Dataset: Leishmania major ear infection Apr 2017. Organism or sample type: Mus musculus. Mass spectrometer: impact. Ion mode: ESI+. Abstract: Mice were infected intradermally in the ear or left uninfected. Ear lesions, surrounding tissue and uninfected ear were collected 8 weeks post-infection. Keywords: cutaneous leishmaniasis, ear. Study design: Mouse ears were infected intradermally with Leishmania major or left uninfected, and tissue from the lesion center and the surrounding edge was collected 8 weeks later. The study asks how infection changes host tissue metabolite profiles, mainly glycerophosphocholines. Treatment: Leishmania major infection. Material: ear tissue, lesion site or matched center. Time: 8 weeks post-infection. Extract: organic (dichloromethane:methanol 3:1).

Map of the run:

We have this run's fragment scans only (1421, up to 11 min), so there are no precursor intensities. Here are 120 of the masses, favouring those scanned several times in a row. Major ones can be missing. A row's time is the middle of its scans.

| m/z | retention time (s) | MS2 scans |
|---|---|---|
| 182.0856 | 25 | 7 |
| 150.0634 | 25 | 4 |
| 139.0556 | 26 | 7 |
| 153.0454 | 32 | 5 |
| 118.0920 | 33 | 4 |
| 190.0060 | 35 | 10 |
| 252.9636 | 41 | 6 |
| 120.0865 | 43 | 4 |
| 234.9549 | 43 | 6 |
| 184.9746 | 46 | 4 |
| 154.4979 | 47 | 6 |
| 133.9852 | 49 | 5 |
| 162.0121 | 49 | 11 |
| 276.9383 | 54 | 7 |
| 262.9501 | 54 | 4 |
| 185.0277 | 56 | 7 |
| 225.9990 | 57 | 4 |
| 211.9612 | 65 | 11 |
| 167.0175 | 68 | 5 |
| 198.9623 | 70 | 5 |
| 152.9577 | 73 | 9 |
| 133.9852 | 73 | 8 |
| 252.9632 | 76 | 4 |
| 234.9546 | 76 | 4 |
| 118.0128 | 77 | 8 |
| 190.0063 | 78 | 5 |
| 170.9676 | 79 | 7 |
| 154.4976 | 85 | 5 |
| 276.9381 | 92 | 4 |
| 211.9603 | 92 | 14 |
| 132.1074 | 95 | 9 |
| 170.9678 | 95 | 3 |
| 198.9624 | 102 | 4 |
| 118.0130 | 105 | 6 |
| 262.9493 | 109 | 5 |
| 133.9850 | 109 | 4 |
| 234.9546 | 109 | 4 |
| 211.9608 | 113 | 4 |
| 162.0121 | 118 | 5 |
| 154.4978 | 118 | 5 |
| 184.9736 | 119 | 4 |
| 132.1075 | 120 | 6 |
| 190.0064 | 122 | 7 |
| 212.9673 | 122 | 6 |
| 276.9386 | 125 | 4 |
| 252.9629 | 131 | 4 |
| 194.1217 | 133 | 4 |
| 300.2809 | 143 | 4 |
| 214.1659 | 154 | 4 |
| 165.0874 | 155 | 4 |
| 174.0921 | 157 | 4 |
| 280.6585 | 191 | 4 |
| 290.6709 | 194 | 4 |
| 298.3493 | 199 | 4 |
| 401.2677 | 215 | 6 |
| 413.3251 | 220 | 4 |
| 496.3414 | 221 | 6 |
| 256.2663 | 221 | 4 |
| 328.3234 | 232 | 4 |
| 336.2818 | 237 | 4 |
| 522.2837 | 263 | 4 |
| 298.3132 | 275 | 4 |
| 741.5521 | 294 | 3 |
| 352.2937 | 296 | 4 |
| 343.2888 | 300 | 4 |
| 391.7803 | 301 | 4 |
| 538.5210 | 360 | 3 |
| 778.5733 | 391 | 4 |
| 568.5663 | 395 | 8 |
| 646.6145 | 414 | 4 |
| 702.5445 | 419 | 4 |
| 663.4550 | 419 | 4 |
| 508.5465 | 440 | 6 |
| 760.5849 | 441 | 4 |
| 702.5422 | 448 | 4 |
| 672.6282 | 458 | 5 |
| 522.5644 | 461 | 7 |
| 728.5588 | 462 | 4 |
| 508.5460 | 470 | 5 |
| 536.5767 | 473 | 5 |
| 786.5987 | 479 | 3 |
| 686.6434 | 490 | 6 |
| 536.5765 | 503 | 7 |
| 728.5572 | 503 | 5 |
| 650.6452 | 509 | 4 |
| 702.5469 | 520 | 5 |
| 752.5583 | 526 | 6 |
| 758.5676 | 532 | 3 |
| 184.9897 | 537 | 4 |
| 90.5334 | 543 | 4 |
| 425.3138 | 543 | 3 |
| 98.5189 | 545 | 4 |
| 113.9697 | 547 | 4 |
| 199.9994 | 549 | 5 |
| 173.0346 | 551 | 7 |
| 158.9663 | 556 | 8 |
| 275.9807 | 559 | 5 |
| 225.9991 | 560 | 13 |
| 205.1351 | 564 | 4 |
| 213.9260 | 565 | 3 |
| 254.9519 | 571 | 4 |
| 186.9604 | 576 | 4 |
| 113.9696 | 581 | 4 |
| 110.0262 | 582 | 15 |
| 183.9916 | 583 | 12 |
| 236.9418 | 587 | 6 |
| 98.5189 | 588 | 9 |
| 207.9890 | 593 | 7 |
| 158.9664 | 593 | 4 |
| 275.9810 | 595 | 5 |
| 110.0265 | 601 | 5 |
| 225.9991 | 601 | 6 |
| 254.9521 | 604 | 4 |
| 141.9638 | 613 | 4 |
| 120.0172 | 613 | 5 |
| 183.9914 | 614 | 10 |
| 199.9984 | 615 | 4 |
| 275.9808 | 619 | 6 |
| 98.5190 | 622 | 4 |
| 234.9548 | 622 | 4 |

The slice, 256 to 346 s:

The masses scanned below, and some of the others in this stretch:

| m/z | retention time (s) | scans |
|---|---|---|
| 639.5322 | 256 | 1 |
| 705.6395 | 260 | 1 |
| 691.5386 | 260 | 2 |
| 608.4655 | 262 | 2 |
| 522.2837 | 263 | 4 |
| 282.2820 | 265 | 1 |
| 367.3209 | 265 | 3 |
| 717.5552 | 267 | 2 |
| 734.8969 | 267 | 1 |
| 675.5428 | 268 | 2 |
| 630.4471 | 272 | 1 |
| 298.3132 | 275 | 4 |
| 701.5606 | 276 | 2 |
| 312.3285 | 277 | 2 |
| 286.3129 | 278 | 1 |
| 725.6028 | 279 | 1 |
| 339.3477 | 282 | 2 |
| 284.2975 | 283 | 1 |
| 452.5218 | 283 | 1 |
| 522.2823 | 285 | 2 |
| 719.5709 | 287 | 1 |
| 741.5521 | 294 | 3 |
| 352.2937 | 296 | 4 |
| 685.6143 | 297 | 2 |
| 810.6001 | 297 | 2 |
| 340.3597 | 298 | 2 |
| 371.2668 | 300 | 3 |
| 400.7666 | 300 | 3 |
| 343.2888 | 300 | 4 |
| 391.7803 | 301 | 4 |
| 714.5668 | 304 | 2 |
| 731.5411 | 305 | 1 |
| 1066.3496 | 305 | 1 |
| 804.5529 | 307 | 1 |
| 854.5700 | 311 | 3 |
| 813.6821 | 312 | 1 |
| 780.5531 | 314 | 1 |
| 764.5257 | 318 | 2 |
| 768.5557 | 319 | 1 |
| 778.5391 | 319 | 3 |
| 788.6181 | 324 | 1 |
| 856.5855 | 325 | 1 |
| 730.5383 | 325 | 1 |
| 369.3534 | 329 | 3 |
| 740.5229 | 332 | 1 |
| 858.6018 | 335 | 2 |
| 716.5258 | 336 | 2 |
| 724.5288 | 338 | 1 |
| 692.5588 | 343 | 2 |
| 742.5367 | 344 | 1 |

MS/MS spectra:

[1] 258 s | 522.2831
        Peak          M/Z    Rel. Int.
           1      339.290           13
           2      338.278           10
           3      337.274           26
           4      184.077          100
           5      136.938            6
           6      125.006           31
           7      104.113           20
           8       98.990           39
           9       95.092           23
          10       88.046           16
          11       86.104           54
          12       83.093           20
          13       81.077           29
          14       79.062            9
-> Best ion formula, uncertain: C24H45NO9P+. Some main peaks are unassigned, so the spectrum may be mixed.

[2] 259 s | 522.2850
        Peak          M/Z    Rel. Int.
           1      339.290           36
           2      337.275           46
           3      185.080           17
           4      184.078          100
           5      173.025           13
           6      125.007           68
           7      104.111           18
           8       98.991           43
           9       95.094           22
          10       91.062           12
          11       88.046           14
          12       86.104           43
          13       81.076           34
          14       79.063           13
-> Best ion formula, uncertain: C24H45NO9P+.

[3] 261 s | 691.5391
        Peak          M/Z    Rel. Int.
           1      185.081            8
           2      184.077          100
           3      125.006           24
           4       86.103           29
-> Best ion formula, uncertain: C37H76N2O7P+.
Annotated peaks: 184.077 C12H10NO+

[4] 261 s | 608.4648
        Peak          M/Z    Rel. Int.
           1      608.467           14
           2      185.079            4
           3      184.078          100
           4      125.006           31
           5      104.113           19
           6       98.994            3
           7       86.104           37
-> C32H67NO7P+; most likely C32H66NO7P as [M+H]+. No structure assigned. Class: Glycerophospholipids.
Annotated peaks: 608.467 C32H67NO7P+ (precursor) | 184.078 C12H10NO+

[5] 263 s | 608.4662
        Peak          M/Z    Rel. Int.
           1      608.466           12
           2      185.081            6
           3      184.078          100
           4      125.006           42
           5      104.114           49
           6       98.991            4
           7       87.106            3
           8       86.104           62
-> Likely the lipid PC O-24:0 (C32H66NO7P, [M+H]+). Some main peaks are unassigned, so the spectrum may be mixed.

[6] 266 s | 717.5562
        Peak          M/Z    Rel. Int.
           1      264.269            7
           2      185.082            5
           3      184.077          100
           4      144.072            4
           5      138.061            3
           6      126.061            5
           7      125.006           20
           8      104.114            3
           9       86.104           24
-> Best ion formula, uncertain: C39H78N2O7P+.
Annotated peaks: 264.269 C18H34N+ | 184.077 C12H10NO+

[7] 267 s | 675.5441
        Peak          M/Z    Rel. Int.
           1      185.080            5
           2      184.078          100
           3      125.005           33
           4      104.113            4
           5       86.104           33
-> Likely the lipid SM 32:1;O2 (C37H75N2O6P, [M+H]+). A better scan would help confirm this.
Annotated peaks: 184.078 C12H10NO+

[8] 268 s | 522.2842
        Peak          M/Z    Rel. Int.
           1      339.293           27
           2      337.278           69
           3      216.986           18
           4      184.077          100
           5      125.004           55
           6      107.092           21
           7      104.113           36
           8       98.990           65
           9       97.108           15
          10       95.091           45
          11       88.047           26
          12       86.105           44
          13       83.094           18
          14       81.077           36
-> Best ion formula, uncertain: C24H45NO9P+.

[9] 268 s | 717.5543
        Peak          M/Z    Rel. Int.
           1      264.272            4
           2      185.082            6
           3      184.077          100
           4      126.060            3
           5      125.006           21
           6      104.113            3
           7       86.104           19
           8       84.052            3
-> Best ion formula, uncertain: C39H78N2O7P+.
Annotated peaks: 264.272 C18H34N+ | 184.077 C12H10NO+

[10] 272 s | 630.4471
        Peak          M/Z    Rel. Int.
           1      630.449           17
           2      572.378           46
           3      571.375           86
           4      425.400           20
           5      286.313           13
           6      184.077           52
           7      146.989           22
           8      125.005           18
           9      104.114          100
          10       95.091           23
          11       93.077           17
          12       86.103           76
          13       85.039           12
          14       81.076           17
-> Best ion formula, uncertain: C34H65NO7P+. Some main peaks are unassigned, so the spectrum may be mixed.

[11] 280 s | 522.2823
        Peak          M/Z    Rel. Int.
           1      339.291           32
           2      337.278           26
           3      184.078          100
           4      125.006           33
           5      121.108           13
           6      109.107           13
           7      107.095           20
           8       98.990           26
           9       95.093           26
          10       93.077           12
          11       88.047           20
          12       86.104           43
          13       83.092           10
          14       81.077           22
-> Best ion formula, uncertain: C24H45NO9P+.

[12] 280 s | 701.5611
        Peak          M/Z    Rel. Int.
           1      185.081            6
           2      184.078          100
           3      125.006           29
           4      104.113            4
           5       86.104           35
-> [M+H]+ of SM 34:2;O2, C39H77N2O6P.
Annotated peaks: 184.078 C12H10NO+

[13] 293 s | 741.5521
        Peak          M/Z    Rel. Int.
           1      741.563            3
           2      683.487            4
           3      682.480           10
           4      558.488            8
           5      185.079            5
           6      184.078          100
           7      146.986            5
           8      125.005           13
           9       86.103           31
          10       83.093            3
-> Best ion formula, uncertain: C39H79N2NaO7P+.
Annotated peaks: 741.563 C39H79N2NaO7P+ (precursor) | 682.480 C36H70NNaO7P+ | 184.078 C12H10NO+ | 146.986 C4H4O4P+

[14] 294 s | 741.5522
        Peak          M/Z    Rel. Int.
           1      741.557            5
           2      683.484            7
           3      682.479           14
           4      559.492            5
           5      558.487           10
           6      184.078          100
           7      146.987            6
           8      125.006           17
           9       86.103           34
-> Best ion formula, uncertain: C39H79N2NaO7P+.
Annotated peaks: 741.557 C39H79N2NaO7P+ (precursor) | 682.479 C36H70NNaO7P+ | 184.078 C12H10NO+

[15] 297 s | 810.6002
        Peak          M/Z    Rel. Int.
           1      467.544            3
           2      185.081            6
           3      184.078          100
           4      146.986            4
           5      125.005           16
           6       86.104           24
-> C46H85NO8P+; most likely C46H84NO8P as [M+H]+. No structure assigned. Class: Glycerophospholipids. A better scan would help confirm this.
Annotated peaks: 184.078 C12H10NO+

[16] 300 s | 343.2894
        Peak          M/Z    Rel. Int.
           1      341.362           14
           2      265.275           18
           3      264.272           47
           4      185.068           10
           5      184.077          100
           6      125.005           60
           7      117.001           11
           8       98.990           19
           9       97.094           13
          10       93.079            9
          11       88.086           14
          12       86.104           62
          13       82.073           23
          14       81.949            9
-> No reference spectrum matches. No formula scored well.

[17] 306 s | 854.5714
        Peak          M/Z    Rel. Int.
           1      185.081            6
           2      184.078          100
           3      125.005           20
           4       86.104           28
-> C50H81NO8P+; most likely C50H80NO8P as [M+H]+. No structure assigned. Class: Glycerophospholipids.
Annotated peaks: 184.078 C12H10NO+

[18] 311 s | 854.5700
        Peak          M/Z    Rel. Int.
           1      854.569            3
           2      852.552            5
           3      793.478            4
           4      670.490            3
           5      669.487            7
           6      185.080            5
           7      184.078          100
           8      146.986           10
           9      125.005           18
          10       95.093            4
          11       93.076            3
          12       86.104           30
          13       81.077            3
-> C50H81NO8P+; most likely C50H80NO8P as [M+H]+. No structure assigned. Class: Glycerophospholipids.
Annotated peaks: 854.569 C50H81NO8P+ (precursor) | 184.078 C12H10NO+ | 146.986 C4H4O4P+

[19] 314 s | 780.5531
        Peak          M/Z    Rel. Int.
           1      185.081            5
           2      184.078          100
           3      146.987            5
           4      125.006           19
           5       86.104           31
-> The ion is C42H80NNaO8P+. Class: Glycerophospholipids. This ion alone may not settle the call.
Annotated peaks: 184.078 C12H10NO+

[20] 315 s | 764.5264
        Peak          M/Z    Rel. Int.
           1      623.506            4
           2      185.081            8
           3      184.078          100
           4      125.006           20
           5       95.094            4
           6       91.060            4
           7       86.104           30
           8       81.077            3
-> C43H75NO8P+; most likely C43H74NO8P as [M+H]+. No structure assigned. Class: Glycerophospholipids. A better scan would help confirm this.
Annotated peaks: 184.078 C12H10NO+

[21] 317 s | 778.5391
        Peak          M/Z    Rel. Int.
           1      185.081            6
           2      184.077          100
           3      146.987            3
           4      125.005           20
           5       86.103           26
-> C44H77NO8P+; most likely C44H76NO8P as [M+H]+. No structure assigned. Class: Glycerophospholipids.
Annotated peaks: 184.077 C12H10NO+

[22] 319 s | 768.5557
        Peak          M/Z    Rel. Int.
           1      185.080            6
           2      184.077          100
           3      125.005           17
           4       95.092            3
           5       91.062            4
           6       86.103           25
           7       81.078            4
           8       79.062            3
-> C43H79NO8P+; most likely C43H78NO8P as [M+H]+. No structure assigned. Class: Glycerophospholipids.
Annotated peaks: 184.077 C12H10NO+

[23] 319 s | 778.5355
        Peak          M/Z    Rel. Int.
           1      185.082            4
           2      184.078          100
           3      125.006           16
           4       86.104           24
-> C44H77NO8P+; most likely C44H76NO8P as [M+H]+. No structure assigned. Class: Glycerophospholipids.
Annotated peaks: 184.078 C12H10NO+

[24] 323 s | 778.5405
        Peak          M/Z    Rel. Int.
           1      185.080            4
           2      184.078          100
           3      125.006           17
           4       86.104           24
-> C44H77NO8P+; most likely C44H76NO8P as [M+H]+. No structure assigned. Class: Glycerophospholipids.
Annotated peaks: 184.078 C12H10NO+

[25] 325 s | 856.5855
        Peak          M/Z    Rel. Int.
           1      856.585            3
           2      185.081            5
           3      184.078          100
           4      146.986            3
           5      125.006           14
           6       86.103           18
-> Likely the lipid PC 42:9 (C50H82NO8P, [M+H]+).
Annotated peaks: 856.585 C50H83NO8P+ (precursor) | 184.078 C12H10NO+

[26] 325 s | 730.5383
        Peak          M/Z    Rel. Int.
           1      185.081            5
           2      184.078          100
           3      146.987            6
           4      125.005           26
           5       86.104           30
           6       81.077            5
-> C40H77NO8P+; most likely C40H76NO8P as [M+H]+. No structure assigned. Class: Glycerophospholipids.
Annotated peaks: 184.078 C12H10NO+

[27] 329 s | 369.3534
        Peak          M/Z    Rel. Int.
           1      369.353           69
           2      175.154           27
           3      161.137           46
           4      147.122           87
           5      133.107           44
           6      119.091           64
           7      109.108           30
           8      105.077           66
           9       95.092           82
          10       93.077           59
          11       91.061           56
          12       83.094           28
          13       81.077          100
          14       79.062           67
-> The ion is C27H45+. A better scan would help confirm this. Some main peaks are unassigned, so the spectrum may be mixed.

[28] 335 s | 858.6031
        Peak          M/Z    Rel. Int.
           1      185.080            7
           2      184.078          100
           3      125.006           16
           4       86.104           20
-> C50H85NO8P+; most likely C50H84NO8P as [M+H]+. No structure assigned. Class: Glycerophospholipids.
Annotated peaks: 184.078 C12H10NO+

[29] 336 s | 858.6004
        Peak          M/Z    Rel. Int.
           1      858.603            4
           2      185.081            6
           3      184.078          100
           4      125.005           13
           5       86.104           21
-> C50H85NO8P+; most likely C50H84NO8P as [M+H]+. No structure assigned. Class: Glycerophospholipids.
Annotated peaks: 858.603 C50H85NO8P+ (precursor) | 184.078 C12H10NO+

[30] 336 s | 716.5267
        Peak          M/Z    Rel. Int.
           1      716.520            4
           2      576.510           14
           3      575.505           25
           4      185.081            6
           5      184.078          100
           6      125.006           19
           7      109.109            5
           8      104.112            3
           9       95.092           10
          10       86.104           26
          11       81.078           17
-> Best ion formula, uncertain: C39H75NO8P+. Class: Glycerophospholipids.
Annotated peaks: 716.520 C39H75NO8P+ (precursor) | 576.510 C33H71NO4P+ | 575.505 C37H67O4+ | 184.078 C12H10NO+

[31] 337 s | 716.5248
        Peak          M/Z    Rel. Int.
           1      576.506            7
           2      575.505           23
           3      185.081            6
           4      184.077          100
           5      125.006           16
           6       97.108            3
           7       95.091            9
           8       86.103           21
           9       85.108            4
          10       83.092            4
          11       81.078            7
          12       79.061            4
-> The ion is C39H75NO8P+. Class: Glycerophospholipids.
Annotated peaks: 575.505 C37H67O4+ | 184.077 C12H10NO+

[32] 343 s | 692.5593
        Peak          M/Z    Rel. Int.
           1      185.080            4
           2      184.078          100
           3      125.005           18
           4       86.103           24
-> [M+H]+ of PC O-30:0, C38H78NO7P.
Annotated peaks: 184.078 C12H10NO+

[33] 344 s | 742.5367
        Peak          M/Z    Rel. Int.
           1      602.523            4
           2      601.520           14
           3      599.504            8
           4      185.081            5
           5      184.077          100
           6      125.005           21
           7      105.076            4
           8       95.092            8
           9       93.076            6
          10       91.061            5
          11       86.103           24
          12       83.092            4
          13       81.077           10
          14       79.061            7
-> The ion is C41H77NO8P+. Class: Glycerophospholipids.
Annotated peaks: 601.520 C39H69O4+ | 599.504 C39H67O4+ | 184.077 C12H10NO+

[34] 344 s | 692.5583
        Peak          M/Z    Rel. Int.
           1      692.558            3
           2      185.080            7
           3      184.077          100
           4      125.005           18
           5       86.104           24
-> [M+H]+ of PC O-30:0, C38H78NO7P.
Annotated peaks: 692.558 C38H79NO7P+ (precursor) | 184.077 C12H10NO+

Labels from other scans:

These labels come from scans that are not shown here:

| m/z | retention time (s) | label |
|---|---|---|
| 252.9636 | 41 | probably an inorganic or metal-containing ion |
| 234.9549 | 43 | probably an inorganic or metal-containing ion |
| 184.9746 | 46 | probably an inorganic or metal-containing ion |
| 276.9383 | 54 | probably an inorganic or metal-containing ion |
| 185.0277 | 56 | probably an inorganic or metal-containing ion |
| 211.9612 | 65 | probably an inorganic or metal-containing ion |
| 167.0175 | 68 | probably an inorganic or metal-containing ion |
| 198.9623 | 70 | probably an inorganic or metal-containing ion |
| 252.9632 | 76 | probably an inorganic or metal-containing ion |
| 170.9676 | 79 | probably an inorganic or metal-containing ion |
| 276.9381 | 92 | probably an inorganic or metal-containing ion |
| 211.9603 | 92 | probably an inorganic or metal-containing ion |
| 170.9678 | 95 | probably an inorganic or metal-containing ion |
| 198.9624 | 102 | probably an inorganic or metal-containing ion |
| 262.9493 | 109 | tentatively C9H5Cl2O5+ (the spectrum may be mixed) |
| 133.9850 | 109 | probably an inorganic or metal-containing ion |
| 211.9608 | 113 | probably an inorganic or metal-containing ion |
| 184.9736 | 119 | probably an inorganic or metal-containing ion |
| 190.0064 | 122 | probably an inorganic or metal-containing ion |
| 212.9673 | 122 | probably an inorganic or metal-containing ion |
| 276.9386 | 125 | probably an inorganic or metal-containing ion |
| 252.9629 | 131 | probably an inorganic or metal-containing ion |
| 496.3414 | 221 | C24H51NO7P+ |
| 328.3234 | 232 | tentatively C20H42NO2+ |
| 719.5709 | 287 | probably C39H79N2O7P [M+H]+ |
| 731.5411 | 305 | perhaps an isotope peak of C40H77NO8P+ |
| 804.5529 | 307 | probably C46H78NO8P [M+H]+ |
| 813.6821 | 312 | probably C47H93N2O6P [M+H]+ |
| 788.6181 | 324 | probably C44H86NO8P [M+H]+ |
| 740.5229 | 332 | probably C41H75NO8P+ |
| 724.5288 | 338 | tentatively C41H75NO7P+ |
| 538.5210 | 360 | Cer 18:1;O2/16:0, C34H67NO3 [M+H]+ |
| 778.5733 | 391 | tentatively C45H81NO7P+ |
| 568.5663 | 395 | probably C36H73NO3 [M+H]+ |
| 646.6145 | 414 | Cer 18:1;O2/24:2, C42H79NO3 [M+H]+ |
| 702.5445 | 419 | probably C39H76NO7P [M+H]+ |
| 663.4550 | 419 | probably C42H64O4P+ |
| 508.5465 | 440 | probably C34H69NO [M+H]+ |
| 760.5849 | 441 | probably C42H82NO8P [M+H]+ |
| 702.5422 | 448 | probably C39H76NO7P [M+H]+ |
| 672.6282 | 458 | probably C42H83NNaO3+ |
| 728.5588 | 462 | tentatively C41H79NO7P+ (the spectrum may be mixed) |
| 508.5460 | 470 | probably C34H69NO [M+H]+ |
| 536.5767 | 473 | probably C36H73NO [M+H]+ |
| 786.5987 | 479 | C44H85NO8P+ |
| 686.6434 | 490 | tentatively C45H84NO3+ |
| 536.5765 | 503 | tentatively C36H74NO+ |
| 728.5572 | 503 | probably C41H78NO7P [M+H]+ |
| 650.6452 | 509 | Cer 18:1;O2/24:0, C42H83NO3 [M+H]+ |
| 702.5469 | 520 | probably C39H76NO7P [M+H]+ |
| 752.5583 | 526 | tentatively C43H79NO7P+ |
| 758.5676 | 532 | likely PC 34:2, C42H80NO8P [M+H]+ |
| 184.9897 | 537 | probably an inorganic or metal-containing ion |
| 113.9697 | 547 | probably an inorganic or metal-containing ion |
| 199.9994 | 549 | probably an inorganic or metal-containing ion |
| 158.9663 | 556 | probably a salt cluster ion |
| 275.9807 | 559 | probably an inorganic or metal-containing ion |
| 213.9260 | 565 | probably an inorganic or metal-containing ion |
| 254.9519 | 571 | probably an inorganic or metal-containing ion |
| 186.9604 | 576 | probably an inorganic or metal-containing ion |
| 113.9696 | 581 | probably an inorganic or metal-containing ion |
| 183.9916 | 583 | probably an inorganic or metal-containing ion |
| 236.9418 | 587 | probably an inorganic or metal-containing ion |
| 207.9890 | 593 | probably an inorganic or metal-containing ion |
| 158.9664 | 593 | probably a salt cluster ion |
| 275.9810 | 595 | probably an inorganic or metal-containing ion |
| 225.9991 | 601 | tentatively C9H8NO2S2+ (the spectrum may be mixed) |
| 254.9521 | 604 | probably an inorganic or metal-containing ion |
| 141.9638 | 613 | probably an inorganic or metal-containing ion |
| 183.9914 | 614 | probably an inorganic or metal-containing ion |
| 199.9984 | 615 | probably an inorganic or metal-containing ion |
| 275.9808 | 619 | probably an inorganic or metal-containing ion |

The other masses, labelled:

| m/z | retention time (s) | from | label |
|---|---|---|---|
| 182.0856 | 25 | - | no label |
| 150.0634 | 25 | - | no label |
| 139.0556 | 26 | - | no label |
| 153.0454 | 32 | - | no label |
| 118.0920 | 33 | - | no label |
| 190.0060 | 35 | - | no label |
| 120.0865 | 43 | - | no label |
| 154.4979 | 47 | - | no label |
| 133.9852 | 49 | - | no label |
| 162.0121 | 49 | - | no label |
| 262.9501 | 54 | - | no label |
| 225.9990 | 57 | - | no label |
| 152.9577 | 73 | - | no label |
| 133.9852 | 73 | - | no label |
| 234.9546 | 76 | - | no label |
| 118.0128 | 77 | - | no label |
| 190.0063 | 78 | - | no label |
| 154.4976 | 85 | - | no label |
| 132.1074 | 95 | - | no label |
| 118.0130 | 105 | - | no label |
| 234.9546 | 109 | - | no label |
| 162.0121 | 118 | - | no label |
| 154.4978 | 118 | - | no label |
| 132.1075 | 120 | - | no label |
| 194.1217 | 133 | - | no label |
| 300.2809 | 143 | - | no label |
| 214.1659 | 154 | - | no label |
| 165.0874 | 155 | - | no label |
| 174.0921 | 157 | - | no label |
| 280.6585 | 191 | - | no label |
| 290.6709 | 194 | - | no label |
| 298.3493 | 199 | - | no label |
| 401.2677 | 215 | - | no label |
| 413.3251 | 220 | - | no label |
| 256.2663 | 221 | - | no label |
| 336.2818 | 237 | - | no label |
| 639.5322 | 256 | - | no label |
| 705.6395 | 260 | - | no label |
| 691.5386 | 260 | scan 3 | tentatively C37H76N2O7P+ |
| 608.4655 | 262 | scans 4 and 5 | likely PC O-24:0, C32H66NO7P [M+H]+ (the spectrum may be mixed) |
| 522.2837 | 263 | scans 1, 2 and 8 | tentatively C24H45NO9P+ (the spectrum may be mixed) |
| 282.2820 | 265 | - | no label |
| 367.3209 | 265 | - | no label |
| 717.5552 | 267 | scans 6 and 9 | tentatively C39H78N2O7P+ |
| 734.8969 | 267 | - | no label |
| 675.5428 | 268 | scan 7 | likely SM 32:1;O2, C37H75N2O6P [M+H]+ |
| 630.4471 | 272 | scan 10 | tentatively C34H65NO7P+ (the spectrum may be mixed) |
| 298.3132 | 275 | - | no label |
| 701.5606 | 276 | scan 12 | SM 34:2;O2, C39H77N2O6P [M+H]+ |
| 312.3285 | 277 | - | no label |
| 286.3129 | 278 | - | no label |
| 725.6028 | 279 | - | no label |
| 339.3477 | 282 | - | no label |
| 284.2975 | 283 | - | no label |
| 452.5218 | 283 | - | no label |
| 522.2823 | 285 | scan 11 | tentatively C24H45NO9P+ |
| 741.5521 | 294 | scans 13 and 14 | tentatively C39H79N2NaO7P+ |
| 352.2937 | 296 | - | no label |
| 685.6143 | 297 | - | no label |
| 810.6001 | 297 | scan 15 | probably C46H84NO8P [M+H]+ |
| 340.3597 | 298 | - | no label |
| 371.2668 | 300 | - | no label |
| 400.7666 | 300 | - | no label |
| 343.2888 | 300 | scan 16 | no label |
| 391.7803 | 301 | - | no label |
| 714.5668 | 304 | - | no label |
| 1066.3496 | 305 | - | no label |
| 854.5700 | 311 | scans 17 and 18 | probably C50H80NO8P [M+H]+ |
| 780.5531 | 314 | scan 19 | probably C42H80NNaO8P+ |
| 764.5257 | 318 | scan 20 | probably C43H74NO8P [M+H]+ |
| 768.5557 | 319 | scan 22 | probably C43H78NO8P [M+H]+ |
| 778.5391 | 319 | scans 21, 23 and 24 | probably C44H76NO8P [M+H]+ |
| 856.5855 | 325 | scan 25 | likely PC 42:9, C50H82NO8P [M+H]+ |
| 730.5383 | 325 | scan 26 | probably C40H76NO8P [M+H]+ |
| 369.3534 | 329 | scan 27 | probably C27H45+ (the spectrum may be mixed) |
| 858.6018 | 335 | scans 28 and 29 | probably C50H84NO8P [M+H]+ |
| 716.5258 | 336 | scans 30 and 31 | tentatively C39H75NO8P+ |
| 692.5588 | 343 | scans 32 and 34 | PC O-30:0, C38H78NO7P [M+H]+ |
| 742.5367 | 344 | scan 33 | C41H77NO8P+ |
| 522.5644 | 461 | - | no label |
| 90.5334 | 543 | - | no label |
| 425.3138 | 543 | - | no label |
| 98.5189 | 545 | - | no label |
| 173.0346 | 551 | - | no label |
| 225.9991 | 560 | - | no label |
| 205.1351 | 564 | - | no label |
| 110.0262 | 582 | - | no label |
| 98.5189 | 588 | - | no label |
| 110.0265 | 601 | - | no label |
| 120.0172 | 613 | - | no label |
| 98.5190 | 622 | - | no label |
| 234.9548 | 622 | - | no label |